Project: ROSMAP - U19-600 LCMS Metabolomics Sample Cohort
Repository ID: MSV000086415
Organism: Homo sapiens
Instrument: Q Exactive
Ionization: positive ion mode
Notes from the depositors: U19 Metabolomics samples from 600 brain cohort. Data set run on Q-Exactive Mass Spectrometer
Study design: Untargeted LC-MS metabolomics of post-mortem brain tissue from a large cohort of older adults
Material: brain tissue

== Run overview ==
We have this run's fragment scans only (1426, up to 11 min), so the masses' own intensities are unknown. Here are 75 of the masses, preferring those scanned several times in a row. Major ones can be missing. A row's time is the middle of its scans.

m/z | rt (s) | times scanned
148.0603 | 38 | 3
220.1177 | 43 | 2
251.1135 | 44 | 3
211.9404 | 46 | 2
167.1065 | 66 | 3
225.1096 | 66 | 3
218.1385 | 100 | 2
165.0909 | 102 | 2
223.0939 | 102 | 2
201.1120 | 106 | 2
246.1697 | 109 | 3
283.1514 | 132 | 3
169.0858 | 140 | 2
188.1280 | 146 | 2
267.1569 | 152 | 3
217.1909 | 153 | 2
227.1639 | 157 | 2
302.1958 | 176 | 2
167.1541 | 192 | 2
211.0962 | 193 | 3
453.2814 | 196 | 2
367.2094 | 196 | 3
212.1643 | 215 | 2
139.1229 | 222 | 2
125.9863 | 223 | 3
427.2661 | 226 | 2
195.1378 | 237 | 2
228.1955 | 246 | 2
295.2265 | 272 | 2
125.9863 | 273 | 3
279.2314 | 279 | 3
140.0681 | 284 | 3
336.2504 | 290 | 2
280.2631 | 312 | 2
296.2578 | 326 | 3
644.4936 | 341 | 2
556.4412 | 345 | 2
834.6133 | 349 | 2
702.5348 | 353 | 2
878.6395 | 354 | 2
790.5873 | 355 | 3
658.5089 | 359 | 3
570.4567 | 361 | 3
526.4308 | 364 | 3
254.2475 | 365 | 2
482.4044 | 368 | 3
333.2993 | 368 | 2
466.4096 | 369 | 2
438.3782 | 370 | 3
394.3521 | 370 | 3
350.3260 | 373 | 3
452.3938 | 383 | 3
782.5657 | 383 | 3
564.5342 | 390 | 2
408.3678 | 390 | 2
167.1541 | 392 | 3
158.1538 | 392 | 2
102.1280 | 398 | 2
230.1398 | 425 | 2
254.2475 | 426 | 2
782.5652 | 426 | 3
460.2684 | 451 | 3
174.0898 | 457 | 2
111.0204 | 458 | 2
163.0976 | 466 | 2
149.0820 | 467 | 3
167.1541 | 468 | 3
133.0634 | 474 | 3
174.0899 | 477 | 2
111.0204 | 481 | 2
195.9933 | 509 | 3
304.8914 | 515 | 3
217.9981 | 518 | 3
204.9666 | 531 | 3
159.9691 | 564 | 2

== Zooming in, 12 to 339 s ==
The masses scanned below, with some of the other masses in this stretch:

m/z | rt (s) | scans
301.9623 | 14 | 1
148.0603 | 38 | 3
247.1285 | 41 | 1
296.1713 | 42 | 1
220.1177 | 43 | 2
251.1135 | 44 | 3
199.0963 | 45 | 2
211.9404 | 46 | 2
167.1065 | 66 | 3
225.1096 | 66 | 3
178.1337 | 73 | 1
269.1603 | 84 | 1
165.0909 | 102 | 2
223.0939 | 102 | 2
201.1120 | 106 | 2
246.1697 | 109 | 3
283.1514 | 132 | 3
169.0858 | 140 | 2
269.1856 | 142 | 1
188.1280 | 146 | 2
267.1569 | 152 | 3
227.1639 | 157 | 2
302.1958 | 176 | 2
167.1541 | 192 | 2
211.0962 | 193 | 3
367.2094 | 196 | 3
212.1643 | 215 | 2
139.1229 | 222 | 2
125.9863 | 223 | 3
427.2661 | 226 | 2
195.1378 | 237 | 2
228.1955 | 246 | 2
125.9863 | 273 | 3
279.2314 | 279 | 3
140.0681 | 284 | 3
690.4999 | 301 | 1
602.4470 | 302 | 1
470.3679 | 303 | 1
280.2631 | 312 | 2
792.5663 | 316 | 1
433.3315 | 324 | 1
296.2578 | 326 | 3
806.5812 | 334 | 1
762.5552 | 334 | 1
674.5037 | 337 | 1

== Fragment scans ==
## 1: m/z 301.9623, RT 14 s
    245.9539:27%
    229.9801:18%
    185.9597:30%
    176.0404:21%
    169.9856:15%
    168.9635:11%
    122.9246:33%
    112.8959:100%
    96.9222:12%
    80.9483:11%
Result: Unknown.

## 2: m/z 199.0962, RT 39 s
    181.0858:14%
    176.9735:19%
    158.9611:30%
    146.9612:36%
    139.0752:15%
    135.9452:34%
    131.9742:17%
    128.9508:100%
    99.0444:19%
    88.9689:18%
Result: Ion formula C10H15O4+; adduct and structure open. This scan alone may not settle the call. Much of the strong signal is not assigned to this ion.

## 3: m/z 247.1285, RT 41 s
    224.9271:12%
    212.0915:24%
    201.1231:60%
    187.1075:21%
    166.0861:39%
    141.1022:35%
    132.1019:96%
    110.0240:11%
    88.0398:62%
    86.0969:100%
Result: Likely formula C10H18N2O5 ([M+H]+, ion C10H19N2O5+). Class: Carboxylic acids and derivatives.
Peak formulas, by exact mass:
- 212.0915 = C10H14NO4+ (H2O + NH3 lost)
- 201.1231 = C9H17N2O3+ (CH2O2 lost)
- 187.1075 = C8H15N2O3+ (C2H4O2 lost)
- 166.0861 = C9H12NO2+
- 141.1022 = C7H13N2O+ (C3H6O4 lost)
- 132.1019 = C6H14NO2+ (C4H5NO3 lost)
- 110.0240 = C5H4NO2+
- 88.0398 = C3H6NO2+ (C7H13NO3 lost)
- 86.0969 = C5H12N+ (C5H7NO5 lost)

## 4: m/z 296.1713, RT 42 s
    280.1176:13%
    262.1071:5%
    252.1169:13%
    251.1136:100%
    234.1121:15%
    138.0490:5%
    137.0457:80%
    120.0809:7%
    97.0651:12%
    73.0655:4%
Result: Best ion formula, uncertain: C13H22N5O3+. This ion alone may not settle the call.
Peak formulas, by exact mass:
- 251.1136 = C11H15N4O3+ (C2H7N lost)
- 137.0457 = C5H5N4O+ (C8H17NO2 lost)
- 120.0809 = C8H10N+ (C5H12N4O3 lost)
- 97.0651 = C6H9O+ (C7H13N5O2 lost)
- 73.0655 = C4H9O+

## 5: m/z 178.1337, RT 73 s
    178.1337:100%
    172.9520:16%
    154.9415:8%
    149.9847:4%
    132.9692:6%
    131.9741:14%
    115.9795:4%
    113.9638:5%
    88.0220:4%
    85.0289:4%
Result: Unassigned.

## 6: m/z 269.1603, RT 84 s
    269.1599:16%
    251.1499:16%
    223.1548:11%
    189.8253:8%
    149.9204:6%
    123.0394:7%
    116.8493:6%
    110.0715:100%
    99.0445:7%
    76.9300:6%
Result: Tentatively Histidinyl-Isoleucine, CCC(C)C(NC(=O)C(N)Cc1c[nH]cn1)C(=O)O or a related isomer (C12H20N4O3, [M+H]+).
Peak formulas, by exact mass:
- 269.1599 = precursor
- 251.1499 = C12H19N4O2+ (H2O lost)
- 223.1548 = C11H19N4O+ (CH2O2 lost)
- 110.0715 = C5H8N3+ (C7H13NO3 lost)
- 99.0445 = C5H7O2+ (C7H14N4O lost)

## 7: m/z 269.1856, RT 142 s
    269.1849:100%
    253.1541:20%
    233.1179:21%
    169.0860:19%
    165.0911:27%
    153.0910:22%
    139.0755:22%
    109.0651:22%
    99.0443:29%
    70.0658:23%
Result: Best ion formula, uncertain: C14H25N2O3+. This scan alone may not settle the call.
Peak formulas, by exact mass:
- 269.1849 = precursor
- 253.1541 = C13H21N2O3+ (CH4 lost)
- 169.0860 = C9H13O3+ (C5H12N2 lost)
- 165.0911 = C10H13O2+ (C4H12N2O lost)
- 153.0910 = C9H13O2+ (C5H12N2O lost)
- 139.0755 = C8H11O2+ (C6H14N2O lost)
- 109.0651 = C7H9O+ (C7H16N2O2 lost)
- 99.0443 = C5H7O2+ (C9H18N2O lost)
- 70.0658 = C4H8N+ (C10H17NO3 lost)

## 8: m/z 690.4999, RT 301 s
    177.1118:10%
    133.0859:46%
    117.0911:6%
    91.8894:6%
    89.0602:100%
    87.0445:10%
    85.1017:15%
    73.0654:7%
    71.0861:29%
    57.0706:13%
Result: [M+NH4]+ of C33H68O13; best candidate, uncertain: CCCCCCCCCOCCOCCOCCOCCOCCOCCOCCOCCOCCOCCOCCOCCO. Class: Organooxygen compounds.
Peak formulas, by exact mass:
- 177.1118 = C8H17O4+
- 133.0859 = C6H13O3+
- 117.0911 = C6H13O2+
- 89.0602 = C4H9O2+
- 87.0445 = C4H7O2+
- 85.1017 = C6H13+
- 73.0654 = C4H9O+
- 71.0861 = C5H11+
- 57.0706 = C4H9+
Possible structures for C33H68O13 [M+NH4]+ (probability):
- 52% CCCCCCCCCOCCOCCOCCOCCOCCOCCOCCOCCOCCOCCOCCOCCO
- 48% not listed

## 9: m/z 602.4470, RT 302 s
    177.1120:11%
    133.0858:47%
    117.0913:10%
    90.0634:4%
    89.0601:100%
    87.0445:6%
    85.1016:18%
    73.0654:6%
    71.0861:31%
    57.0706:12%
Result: [M+NH4]+ of C29H60O11; best candidate, uncertain: CCCCCCCCCOCCOCCOCCOCCOCCOCCOCCOCCOCCOCCO. Class: Organooxygen compounds.
Peak formulas, by exact mass:
- 177.1120 = C8H17O4+
- 133.0858 = C6H13O3+
- 117.0913 = C6H13O2+
- 89.0601 = C4H9O2+
- 87.0445 = C4H7O2+
- 85.1016 = C6H13+
- 73.0654 = C4H9O+
- 71.0861 = C5H11+
- 57.0706 = C4H9+
Possible structures for C29H60O11 [M+NH4]+ (probability):
- 59% CCCCCCCCCOCCOCCOCCOCCOCCOCCOCCOCCOCCOCCO
- 41% not listed

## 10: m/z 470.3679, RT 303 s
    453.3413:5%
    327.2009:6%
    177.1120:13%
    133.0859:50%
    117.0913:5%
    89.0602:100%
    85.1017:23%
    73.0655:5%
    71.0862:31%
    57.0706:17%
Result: Tentatively CCCCCCCCCOCCOCCOCCOCCOCCOCCOCCO or a related isomer (C23H48O8, [M+NH4]+).
Peak formulas, by exact mass:
- 327.2009 = C14H31O8+ (C9H21N lost)
- 177.1120 = C8H17O4+
- 133.0859 = C6H13O3+
- 117.0913 = C6H13O2+
- 89.0602 = C4H9O2+
- 85.1017 = C6H13+
- 73.0655 = C4H9O+
- 71.0862 = C5H11+
- 57.0706 = C4H9+
Possible structures for C23H48O8 [M+NH4]+ (probability):
- 41% CCCCCCCCCOCCOCCOCCOCCOCCOCCOCCO
- 3% CCC(C)CCCCCOCCOCCOCCOCCOCCOCCOCCO (in silico)
- 3% CC(C)CCCCCCOCCOCCOCCOCCOCCOCCOCCO (in silico)
- 53% not listed

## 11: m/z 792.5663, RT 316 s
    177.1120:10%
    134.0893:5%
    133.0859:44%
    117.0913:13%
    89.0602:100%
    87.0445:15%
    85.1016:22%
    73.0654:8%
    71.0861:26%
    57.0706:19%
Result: Tentatively CCCCCCCCCCOCCOCCOCCOCCOCCOCCOCCOCCOCCOCCOCCOCCOCCOCCO or a related isomer (C38H78O15, [M+NH4]+). Class: Organooxygen compounds.
Peak formulas, by exact mass:
- 177.1120 = C8H17O4+
- 133.0859 = C6H13O3+
- 117.0913 = C6H13O2+
- 89.0602 = C4H9O2+
- 87.0445 = C4H7O2+
- 85.1016 = C6H13+
- 73.0654 = C4H9O+
- 71.0861 = C5H11+
- 57.0706 = C4H9+

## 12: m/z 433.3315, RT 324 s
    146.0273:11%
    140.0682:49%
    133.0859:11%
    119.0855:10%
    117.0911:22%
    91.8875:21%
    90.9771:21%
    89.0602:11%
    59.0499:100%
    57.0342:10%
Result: Fragments with one fitting formula: 133.0859 C6H13O3+, 119.0855 C9H11+, 117.0911 C6H13O2+, 89.0602 C4H9O2+.

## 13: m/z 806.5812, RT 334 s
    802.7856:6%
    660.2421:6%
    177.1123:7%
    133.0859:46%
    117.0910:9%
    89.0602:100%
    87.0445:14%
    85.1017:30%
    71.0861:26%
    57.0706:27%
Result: Tentatively CCCCCCCCCCCOCCOCCOCCOCCOCCOCCOCCOCCOCCOCCOCCOCCOCCOCCO or a related isomer (C39H80O15, [M+NH4]+).
Peak formulas, by exact mass:
- 177.1123 = C8H17O4+
- 133.0859 = C6H13O3+
- 117.0910 = C6H13O2+
- 89.0602 = C4H9O2+
- 87.0445 = C4H7O2+
- 85.1017 = C6H13+
- 71.0861 = C5H11+
- 57.0706 = C4H9+
Possible structures for C39H80O15 [M+NH4]+ (probability):
- 38% CCCCCCCCCCCOCCOCCOCCOCCOCCOCCOCCOCCOCCOCCOCCOCCOCCOCCO
- 62% not listed

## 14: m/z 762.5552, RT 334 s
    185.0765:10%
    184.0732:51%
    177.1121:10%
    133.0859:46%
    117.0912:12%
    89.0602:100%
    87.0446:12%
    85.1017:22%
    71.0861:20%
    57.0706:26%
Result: Fragments with one fitting formula: 133.0859 C6H13O3+, 117.0912 C6H13O2+, 89.0602 C4H9O2+, 87.0446 C4H7O2+, 85.1017 C6H13+. Commonly read as 133.0859 (polyethylene glycol unit), 89.0602 (polyethylene glycol unit), though other structures fit.

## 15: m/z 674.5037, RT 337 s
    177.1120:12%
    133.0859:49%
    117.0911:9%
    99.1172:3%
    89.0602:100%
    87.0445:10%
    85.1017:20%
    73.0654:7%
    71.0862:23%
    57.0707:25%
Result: Tentatively CCCCCCCCCCCOCCOCCOCCOCCOCCOCCOCCOCCOCCOCCOCCO or a related isomer (C33H68O12, [M+NH4]+). Class: Organooxygen compounds.
Peak formulas, by exact mass:
- 177.1120 = C8H17O4+
- 133.0859 = C6H13O3+
- 117.0911 = C6H13O2+
- 89.0602 = C4H9O2+
- 87.0445 = C4H7O2+
- 85.1017 = C6H13+
- 73.0654 = C4H9O+
- 71.0862 = C5H11+
- 57.0707 = C4H9+

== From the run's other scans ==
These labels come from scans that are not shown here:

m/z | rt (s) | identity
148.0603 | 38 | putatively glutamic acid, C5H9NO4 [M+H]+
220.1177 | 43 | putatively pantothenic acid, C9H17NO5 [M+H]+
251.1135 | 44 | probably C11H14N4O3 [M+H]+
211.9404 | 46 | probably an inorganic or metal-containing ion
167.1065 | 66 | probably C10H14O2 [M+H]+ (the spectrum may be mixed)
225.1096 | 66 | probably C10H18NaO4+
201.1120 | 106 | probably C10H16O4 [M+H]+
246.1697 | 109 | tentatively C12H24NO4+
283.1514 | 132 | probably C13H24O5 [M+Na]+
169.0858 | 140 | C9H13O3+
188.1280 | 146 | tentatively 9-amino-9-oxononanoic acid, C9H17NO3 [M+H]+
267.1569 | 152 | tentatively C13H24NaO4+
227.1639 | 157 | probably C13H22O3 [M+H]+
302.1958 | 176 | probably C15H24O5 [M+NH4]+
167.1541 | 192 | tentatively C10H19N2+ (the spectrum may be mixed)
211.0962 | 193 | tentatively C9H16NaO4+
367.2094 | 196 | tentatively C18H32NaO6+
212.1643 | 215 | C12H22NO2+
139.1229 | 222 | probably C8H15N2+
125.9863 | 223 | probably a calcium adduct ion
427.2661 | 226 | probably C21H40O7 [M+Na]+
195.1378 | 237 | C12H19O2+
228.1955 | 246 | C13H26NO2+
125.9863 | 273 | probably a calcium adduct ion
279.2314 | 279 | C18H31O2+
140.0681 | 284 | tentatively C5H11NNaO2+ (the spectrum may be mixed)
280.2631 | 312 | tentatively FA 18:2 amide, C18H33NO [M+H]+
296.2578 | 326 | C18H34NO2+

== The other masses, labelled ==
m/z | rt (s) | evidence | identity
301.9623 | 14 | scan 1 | not assigned
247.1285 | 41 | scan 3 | probably C10H18N2O5 [M+H]+
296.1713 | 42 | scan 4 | tentatively C13H22N5O3+
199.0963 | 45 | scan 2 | probably C10H15O4+ (the spectrum may be mixed)
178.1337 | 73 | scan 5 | not assigned
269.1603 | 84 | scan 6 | tentatively Histidinyl-Isoleucine or an isomer, C12H20N4O3 [M+H]+
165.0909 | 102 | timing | probably [M+H-2H2O]+ of the molecule that gives 201.1120 (C10H16O4)
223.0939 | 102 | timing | probably [M+Na]+ of the molecule that gives 201.1120 (C10H16O4)
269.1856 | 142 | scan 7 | tentatively C14H25N2O3+
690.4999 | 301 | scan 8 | tentatively CCCCCCCCCOCCOCCOCCOCCOCCOCCOCCOCCOCCOCCOCCOCCO, C33H68O13 [M+NH4]+, usually a lab contaminant
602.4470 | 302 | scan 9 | tentatively CCCCCCCCCOCCOCCOCCOCCOCCOCCOCCOCCOCCOCCO, C29H60O11 [M+NH4]+, usually a lab contaminant
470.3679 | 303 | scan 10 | tentatively CCCCCCCCCOCCOCCOCCOCCOCCOCCOCCO or an isomer, C23H48O8 [M+NH4]+, usually a lab contaminant
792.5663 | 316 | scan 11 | tentatively CCCCCCCCCCOCCOCCOCCOCCOCCOCCOCCOCCOCCOCCOCCOCCOCCOCCO or an isomer, C38H78O15 [M+NH4]+, usually a lab contaminant
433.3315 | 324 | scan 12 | not assigned
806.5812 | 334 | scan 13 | tentatively CCCCCCCCCCCOCCOCCOCCOCCOCCOCCOCCOCCOCCOCCOCCOCCOCCOCCO or an isomer, C39H80O15 [M+NH4]+, usually a lab contaminant
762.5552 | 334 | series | likely a PEG-type polymer or detergent, in a series 44.026 Da apart in neutral mass
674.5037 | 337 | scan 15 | tentatively CCCCCCCCCCCOCCOCCOCCOCCOCCOCCOCCOCCOCCOCCOCCO or an isomer, C33H68O12 [M+NH4]+, usually a lab contaminant

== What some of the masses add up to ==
- At 106 s, 3 masses probably come from one molecule, C10H16O4: 201.1120 [M+H]+, 223.0939 [M+Na]+ and 165.0909 [M+H-2H2O]+.